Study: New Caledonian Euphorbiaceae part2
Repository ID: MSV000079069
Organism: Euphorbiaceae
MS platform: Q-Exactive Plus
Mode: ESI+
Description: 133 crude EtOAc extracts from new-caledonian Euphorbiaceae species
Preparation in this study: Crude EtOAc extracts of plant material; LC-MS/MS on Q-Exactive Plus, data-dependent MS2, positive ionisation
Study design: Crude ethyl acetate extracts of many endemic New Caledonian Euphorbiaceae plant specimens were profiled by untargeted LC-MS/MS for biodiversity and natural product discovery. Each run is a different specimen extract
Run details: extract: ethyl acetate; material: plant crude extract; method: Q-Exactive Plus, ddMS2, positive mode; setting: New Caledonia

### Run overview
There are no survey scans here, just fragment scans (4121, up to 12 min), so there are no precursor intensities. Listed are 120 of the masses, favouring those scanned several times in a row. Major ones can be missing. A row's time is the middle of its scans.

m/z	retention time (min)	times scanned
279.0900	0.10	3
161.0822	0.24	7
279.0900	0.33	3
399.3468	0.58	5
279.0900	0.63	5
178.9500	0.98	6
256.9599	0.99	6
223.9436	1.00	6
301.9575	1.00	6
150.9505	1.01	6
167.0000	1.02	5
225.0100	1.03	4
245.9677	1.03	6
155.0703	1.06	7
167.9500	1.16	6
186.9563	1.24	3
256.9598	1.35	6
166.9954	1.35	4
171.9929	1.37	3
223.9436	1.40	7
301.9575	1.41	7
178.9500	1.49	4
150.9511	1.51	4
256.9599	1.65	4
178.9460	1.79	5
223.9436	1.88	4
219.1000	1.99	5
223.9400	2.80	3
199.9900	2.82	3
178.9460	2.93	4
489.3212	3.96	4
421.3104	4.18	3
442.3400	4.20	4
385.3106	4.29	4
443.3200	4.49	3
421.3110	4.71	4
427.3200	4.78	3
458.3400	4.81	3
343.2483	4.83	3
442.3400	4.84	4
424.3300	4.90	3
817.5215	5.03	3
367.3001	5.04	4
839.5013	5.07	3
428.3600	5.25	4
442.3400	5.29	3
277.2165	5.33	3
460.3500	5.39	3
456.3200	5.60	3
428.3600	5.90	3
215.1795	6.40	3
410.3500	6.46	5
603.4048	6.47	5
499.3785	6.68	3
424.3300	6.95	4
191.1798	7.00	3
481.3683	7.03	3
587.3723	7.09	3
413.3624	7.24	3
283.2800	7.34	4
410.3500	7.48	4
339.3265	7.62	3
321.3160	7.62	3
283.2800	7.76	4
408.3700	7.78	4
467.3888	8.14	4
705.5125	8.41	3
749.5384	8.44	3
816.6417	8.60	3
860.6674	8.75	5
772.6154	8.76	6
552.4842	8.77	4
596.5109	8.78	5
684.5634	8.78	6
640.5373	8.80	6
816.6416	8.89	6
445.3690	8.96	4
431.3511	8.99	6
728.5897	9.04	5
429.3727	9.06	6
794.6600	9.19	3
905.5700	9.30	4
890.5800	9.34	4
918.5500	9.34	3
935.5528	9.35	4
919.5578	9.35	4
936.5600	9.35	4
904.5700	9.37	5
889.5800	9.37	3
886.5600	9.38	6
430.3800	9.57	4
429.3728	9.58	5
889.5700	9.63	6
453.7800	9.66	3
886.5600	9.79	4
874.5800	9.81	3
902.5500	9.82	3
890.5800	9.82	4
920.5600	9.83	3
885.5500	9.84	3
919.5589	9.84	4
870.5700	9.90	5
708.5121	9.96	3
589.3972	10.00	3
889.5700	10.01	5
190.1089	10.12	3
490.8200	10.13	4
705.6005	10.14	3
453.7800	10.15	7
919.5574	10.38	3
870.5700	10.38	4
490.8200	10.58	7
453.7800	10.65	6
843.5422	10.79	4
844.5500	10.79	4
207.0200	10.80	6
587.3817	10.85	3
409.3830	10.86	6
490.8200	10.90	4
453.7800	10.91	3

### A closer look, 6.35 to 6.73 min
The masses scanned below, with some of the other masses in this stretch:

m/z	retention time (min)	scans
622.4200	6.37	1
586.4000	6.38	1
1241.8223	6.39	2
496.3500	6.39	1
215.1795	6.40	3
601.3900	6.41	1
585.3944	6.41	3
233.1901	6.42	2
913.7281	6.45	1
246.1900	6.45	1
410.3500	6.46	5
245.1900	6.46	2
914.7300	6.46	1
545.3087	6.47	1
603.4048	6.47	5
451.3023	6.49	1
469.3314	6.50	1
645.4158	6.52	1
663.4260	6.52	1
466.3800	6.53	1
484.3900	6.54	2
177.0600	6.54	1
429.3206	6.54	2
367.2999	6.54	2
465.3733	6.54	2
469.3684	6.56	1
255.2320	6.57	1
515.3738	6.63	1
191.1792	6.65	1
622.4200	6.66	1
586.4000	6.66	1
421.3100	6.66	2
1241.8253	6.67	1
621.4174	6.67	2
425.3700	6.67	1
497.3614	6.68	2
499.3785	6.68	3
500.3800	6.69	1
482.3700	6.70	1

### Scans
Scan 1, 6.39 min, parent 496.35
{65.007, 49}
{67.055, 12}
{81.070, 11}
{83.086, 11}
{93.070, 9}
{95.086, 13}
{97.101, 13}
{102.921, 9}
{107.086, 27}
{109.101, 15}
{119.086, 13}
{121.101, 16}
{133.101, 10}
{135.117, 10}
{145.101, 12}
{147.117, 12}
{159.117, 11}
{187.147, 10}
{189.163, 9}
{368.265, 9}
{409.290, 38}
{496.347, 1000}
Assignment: By mass alone: 119.086 C9H11+, 109.101 C8H13+, 107.086 C8H11+, 97.101 C7H13+, 95.086 C7H11+, 93.070 C7H9+, 83.086 C6H11+, 81.070 C6H9+, 67.055 C5H7+. No confident formula. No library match.

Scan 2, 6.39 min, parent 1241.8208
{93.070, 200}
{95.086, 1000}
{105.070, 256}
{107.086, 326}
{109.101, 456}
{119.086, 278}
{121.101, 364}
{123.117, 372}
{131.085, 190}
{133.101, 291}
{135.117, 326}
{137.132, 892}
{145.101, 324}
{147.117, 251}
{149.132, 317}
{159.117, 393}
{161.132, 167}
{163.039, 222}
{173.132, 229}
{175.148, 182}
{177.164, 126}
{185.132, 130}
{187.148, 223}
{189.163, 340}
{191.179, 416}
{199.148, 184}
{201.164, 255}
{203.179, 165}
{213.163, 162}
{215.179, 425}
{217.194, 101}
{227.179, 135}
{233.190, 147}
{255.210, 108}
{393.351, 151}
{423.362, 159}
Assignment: By mass alone: 137.132 C10H17+, 131.085 C10H11+, 119.086 C9H11+, 109.101 C8H13+, 107.086 C8H11+, 105.070 C8H9+, 95.086 C7H11+, 93.070 C7H9+. No confident formula. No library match.

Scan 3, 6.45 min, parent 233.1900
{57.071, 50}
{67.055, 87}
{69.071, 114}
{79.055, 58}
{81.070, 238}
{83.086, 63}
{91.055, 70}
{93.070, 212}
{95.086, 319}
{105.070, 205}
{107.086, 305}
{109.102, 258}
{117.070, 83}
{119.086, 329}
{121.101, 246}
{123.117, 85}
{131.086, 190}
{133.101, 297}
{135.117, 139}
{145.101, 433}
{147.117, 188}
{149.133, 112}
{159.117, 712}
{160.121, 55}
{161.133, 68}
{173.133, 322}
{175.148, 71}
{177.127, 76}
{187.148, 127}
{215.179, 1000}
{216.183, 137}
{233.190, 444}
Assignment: Putatively Sclareolide (C16H26O2, [M+H-H2O]+): CC1(C)CCCC2(C)C1CCC1(C)OC(=O)CC12 Stereochemistry is not determined.
Assigned peaks: m/z 233.190 C16H25O+ (precursor); m/z 215.179 C16H23+ (H2O lost); m/z 187.148 C14H19+ (C2H6O lost); m/z 177.127 C12H17O+ (C4H8 lost); m/z 131.086 C10H11+; m/z 119.086 C9H11+; m/z 117.070 C9H9+; m/z 109.102 C8H13+; m/z 107.086 C8H11+; m/z 105.070 C8H9+; m/z 95.086 C7H11+; m/z 93.070 C7H9+; m/z 91.055 C7H7+; m/z 83.086 C6H11+; m/z 81.070 C6H9+; m/z 79.055 C6H7+; m/z 69.071 C5H9+; m/z 67.055 C5H7+; m/z 57.071 C4H9+

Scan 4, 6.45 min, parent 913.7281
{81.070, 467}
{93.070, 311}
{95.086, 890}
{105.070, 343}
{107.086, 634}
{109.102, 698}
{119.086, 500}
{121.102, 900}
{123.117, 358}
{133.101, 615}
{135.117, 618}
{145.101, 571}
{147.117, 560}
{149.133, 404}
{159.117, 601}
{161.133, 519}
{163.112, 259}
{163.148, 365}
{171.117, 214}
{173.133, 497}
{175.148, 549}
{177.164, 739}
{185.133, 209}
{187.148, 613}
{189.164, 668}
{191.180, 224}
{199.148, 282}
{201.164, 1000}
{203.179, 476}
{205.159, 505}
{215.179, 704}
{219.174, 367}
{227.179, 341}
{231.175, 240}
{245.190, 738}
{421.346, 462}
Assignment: By mass alone: 171.117 C13H15+, 163.148 C12H19+, 163.112 C11H15O+, 119.086 C9H11+, 109.102 C8H13+, 107.086 C8H11+, 105.070 C8H9+, 95.086 C7H11+, 93.070 C7H9+, 81.070 C6H9+. No confident formula. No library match.

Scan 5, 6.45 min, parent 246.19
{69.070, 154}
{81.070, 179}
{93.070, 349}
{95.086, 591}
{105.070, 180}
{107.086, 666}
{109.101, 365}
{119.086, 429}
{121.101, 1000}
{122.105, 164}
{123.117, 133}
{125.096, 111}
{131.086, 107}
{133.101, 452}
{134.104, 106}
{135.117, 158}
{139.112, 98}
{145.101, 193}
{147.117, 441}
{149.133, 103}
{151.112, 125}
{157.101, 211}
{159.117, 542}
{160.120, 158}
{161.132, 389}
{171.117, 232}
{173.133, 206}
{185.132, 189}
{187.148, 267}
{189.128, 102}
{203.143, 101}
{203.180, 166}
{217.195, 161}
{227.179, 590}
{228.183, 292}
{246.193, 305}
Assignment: By mass alone: 69.070 C5H9+. No confident formula. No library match.

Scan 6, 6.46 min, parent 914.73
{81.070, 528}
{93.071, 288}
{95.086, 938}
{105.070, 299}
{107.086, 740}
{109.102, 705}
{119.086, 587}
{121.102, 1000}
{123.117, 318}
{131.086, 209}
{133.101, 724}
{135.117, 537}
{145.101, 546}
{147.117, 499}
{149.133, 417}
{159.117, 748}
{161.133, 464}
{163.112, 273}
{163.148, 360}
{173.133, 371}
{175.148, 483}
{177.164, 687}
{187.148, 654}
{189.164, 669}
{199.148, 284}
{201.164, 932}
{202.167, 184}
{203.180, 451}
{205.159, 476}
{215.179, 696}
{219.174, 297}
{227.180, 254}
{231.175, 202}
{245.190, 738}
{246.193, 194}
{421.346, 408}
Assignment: Best ion formula, uncertain: C60H97O6+. The selected precursor is its M+1 isotope peak.

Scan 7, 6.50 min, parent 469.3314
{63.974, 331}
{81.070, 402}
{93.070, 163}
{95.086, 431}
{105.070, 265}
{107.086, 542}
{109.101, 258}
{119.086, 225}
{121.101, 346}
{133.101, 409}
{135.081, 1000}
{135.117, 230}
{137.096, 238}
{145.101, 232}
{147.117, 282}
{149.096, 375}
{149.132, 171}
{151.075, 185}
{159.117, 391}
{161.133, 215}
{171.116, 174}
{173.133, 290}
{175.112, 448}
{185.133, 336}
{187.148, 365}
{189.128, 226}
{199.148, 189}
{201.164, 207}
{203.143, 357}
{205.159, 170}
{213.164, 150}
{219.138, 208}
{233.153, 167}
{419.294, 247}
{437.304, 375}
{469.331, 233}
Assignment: Level 4: C30H44O4 | [M+H]+.
Assigned peaks: m/z 469.331 C30H45O4+ (precursor); m/z 437.304 C29H41O3+ (CH4O lost); m/z 419.294 C29H39O2+; m/z 233.153 C15H21O2+; m/z 219.138 C14H19O2+; m/z 213.164 C16H21+; m/z 205.159 C14H21O+; m/z 203.143 C14H19O+; m/z 201.164 C15H21+; m/z 199.148 C15H19+; m/z 189.128 C13H17O+; m/z 187.148 C14H19+; m/z 185.133 C14H17+; m/z 175.112 C12H15O+; m/z 171.116 C13H15+; m/z 151.075 C9H11O2+; m/z 149.096 C10H13O+; m/z 137.096 C9H13O+; m/z 135.081 C9H11O+; m/z 119.086 C9H11+; m/z 109.101 C8H13+; m/z 107.086 C8H11+; m/z 105.070 C8H9+; m/z 95.086 C7H11+; m/z 93.070 C7H9+; m/z 81.070 C6H9+

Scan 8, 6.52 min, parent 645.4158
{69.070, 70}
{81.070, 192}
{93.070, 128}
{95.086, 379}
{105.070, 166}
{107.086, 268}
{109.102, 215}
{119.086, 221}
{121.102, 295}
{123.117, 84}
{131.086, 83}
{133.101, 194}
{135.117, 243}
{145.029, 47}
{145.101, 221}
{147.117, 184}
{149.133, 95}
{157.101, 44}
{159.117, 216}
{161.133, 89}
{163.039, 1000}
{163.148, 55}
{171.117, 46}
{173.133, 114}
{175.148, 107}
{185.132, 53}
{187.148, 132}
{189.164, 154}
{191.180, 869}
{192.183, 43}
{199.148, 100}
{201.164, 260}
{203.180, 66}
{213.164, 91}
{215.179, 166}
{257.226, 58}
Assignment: By mass alone: 163.148 C12H19+, 131.086 C10H11+, 119.086 C9H11+, 109.102 C8H13+, 107.086 C8H11+, 105.070 C8H9+, 95.086 C7H11+, 93.070 C7H9+, 81.070 C6H9+, 69.070 C5H9+. No confident formula. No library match.

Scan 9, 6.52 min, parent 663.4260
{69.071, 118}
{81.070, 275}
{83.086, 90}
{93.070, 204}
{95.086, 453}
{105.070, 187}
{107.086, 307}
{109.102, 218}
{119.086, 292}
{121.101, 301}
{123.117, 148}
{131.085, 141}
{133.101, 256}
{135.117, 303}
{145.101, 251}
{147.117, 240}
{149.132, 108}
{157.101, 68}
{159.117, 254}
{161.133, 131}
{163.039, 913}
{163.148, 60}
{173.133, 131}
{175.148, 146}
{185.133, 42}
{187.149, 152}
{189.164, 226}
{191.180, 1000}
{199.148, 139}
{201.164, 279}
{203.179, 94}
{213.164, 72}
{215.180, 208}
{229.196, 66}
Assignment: By mass alone: 163.148 C12H19+, 157.101 C12H13+, 131.085 C10H11+, 119.086 C9H11+, 109.102 C8H13+, 107.086 C8H11+, 105.070 C8H9+, 95.086 C7H11+, 93.070 C7H9+, 83.086 C6H11+, 81.070 C6H9+, 69.071 C5H9+. No confident formula. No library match.

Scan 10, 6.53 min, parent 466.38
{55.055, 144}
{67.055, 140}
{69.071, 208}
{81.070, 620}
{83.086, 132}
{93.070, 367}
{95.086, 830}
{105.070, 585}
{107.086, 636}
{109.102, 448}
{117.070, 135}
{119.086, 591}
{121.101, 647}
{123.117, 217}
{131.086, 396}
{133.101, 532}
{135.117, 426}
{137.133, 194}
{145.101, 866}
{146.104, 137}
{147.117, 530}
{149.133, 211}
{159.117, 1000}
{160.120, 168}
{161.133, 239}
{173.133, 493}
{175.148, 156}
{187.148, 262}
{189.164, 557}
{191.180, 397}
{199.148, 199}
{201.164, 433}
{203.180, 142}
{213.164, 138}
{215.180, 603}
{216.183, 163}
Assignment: By mass alone: 137.133 C10H17+, 131.086 C10H11+, 119.086 C9H11+, 117.070 C9H9+, 109.102 C8H13+, 107.086 C8H11+, 105.070 C8H9+, 95.086 C7H11+, 93.070 C7H9+, 83.086 C6H11+, 81.070 C6H9+, 69.071 C5H9+, 67.055 C5H7+, 55.055 C4H7+. No confident formula. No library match.

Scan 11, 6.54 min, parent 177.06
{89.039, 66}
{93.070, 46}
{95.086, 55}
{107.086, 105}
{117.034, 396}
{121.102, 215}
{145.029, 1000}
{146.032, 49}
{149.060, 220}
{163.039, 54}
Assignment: By mass alone: 95.086 C7H11+. No confident formula. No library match.

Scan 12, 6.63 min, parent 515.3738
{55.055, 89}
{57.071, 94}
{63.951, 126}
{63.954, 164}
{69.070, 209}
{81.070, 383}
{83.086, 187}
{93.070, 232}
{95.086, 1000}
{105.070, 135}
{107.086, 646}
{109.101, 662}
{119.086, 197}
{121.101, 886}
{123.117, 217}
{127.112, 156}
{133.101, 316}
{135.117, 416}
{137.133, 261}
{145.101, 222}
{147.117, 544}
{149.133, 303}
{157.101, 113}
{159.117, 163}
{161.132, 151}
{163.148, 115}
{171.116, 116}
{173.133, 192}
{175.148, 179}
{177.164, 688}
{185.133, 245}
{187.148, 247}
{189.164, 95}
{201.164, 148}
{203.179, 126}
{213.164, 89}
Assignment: Formula C32H50O5, ion [M+H]+. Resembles Alisol B 23-acetate (CC(=O)OC(CC(C)C1=C2CC(O)C3C4(C)CCC(=O)C(C)(C)C4CCC3(C)C2(C)CC1)C1OC1(C)C) but not peak for peak; possibly an isomer.
Assigned peaks: m/z 213.164 C16H21+; m/z 201.164 C15H21+; m/z 187.148 C14H19+; m/z 185.133 C14H17+; m/z 171.116 C13H15+; m/z 157.101 C12H13+; m/z 119.086 C9H11+; m/z 109.101 C8H13+; m/z 107.086 C8H11+; m/z 105.070 C8H9+; m/z 95.086 C7H11+; m/z 93.070 C7H9+; m/z 83.086 C6H11+; m/z 81.070 C6H9+; m/z 69.070 C5H9+; m/z 55.055 C4H7+

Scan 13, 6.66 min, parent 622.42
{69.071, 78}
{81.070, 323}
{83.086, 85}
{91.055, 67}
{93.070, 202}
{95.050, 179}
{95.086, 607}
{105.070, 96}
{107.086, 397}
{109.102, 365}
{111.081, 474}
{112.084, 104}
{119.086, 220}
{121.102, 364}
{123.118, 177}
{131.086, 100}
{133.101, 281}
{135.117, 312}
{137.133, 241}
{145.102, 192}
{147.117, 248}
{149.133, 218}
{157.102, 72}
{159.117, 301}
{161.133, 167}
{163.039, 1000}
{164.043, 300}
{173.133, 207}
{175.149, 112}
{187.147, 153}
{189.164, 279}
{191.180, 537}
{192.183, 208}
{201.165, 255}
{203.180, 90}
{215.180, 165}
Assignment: By mass alone: 157.102 C12H13+, 137.133 C10H17+, 131.086 C10H11+, 119.086 C9H11+, 111.081 C7H11O+, 109.102 C8H13+, 107.086 C8H11+, 105.070 C8H9+, 95.086 C7H11+, 95.050 C6H7O+, 93.070 C7H9+, 91.055 C7H7+, 83.086 C6H11+, 81.070 C6H9+, 69.071 C5H9+. No confident formula. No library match.

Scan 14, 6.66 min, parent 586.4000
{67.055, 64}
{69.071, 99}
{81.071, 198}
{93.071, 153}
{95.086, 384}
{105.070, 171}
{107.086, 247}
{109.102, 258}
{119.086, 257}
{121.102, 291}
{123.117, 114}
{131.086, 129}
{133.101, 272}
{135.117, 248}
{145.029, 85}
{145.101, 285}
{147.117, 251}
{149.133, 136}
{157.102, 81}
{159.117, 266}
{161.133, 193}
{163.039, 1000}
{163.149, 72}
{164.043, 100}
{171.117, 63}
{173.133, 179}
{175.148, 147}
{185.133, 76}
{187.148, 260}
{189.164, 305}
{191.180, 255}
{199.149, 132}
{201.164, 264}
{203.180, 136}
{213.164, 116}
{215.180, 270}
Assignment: By mass alone: 171.117 C13H15+, 163.149 C12H19+, 157.102 C12H13+, 131.086 C10H11+, 119.086 C9H11+, 109.102 C8H13+, 107.086 C8H11+, 105.070 C8H9+, 95.086 C7H11+, 93.071 C7H9+, 81.071 C6H9+, 69.071 C5H9+, 67.055 C5H7+. No confident formula. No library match.

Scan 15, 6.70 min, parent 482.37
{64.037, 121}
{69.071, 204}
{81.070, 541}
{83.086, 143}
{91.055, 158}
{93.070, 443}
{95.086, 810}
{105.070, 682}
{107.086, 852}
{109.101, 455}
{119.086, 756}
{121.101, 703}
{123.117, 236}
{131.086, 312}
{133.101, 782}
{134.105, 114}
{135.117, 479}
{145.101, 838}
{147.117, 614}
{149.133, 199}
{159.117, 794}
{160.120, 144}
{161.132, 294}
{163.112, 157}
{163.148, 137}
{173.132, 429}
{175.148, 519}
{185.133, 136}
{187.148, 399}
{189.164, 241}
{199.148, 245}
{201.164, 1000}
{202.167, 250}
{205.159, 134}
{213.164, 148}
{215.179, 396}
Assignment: By mass alone: 163.148 C12H19+, 163.112 C11H15O+, 131.086 C10H11+, 119.086 C9H11+, 109.101 C8H13+, 107.086 C8H11+, 105.070 C8H9+, 95.086 C7H11+, 93.070 C7H9+, 91.055 C7H7+, 83.086 C6H11+, 81.070 C6H9+, 69.071 C5H9+. Possible markers: 91.055 (benzyl or tropylium). No confident formula. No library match.

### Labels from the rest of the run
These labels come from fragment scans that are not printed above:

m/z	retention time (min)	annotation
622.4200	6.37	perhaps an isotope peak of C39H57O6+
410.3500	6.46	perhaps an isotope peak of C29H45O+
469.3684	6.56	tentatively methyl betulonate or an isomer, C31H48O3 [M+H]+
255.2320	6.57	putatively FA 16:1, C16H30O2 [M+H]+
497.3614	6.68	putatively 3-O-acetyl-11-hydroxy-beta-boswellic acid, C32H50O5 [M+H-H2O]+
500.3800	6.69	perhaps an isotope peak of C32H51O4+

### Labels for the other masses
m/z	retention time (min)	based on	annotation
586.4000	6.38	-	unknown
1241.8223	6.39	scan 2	unknown
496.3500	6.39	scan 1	unknown
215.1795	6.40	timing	probably [M+H-2H2O]+ of the molecule that gives 233.1901 (putatively Sclareolide)
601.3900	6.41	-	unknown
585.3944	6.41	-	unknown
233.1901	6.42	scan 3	putatively Sclareolide, C16H26O2 [M+H-H2O]+
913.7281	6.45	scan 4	unknown
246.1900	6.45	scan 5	unknown
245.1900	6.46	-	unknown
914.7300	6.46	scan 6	perhaps an isotope peak of C60H97O6+
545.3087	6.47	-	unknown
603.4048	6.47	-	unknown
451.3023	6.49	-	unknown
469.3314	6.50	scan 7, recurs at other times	probably C30H44O4 [M+H]+ (perhaps background, or a peak's tail)
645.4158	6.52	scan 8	unknown
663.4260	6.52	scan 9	unknown
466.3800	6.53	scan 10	unknown
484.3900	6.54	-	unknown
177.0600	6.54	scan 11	unknown
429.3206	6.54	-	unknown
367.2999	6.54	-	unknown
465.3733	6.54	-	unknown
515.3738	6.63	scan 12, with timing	tentatively Alisol B 23-acetate or an isomer, C32H50O5 [M+H]+, though it may just be [M+H]+ of the molecule that gives 497.3614 (putatively 3-O-acetyl-11-hydroxy-beta-boswellic acid)
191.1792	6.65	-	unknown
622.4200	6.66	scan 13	unknown
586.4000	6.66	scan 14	unknown
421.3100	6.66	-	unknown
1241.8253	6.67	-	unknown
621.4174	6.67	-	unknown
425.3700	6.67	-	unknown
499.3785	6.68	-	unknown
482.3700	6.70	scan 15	unknown

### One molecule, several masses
- At 6.42 min, 2 masses probably come from one molecule, putatively Sclareolide (C16H26O2): 233.1901 [M+H-H2O]+ and 215.1795 [M+H-2H2O]+.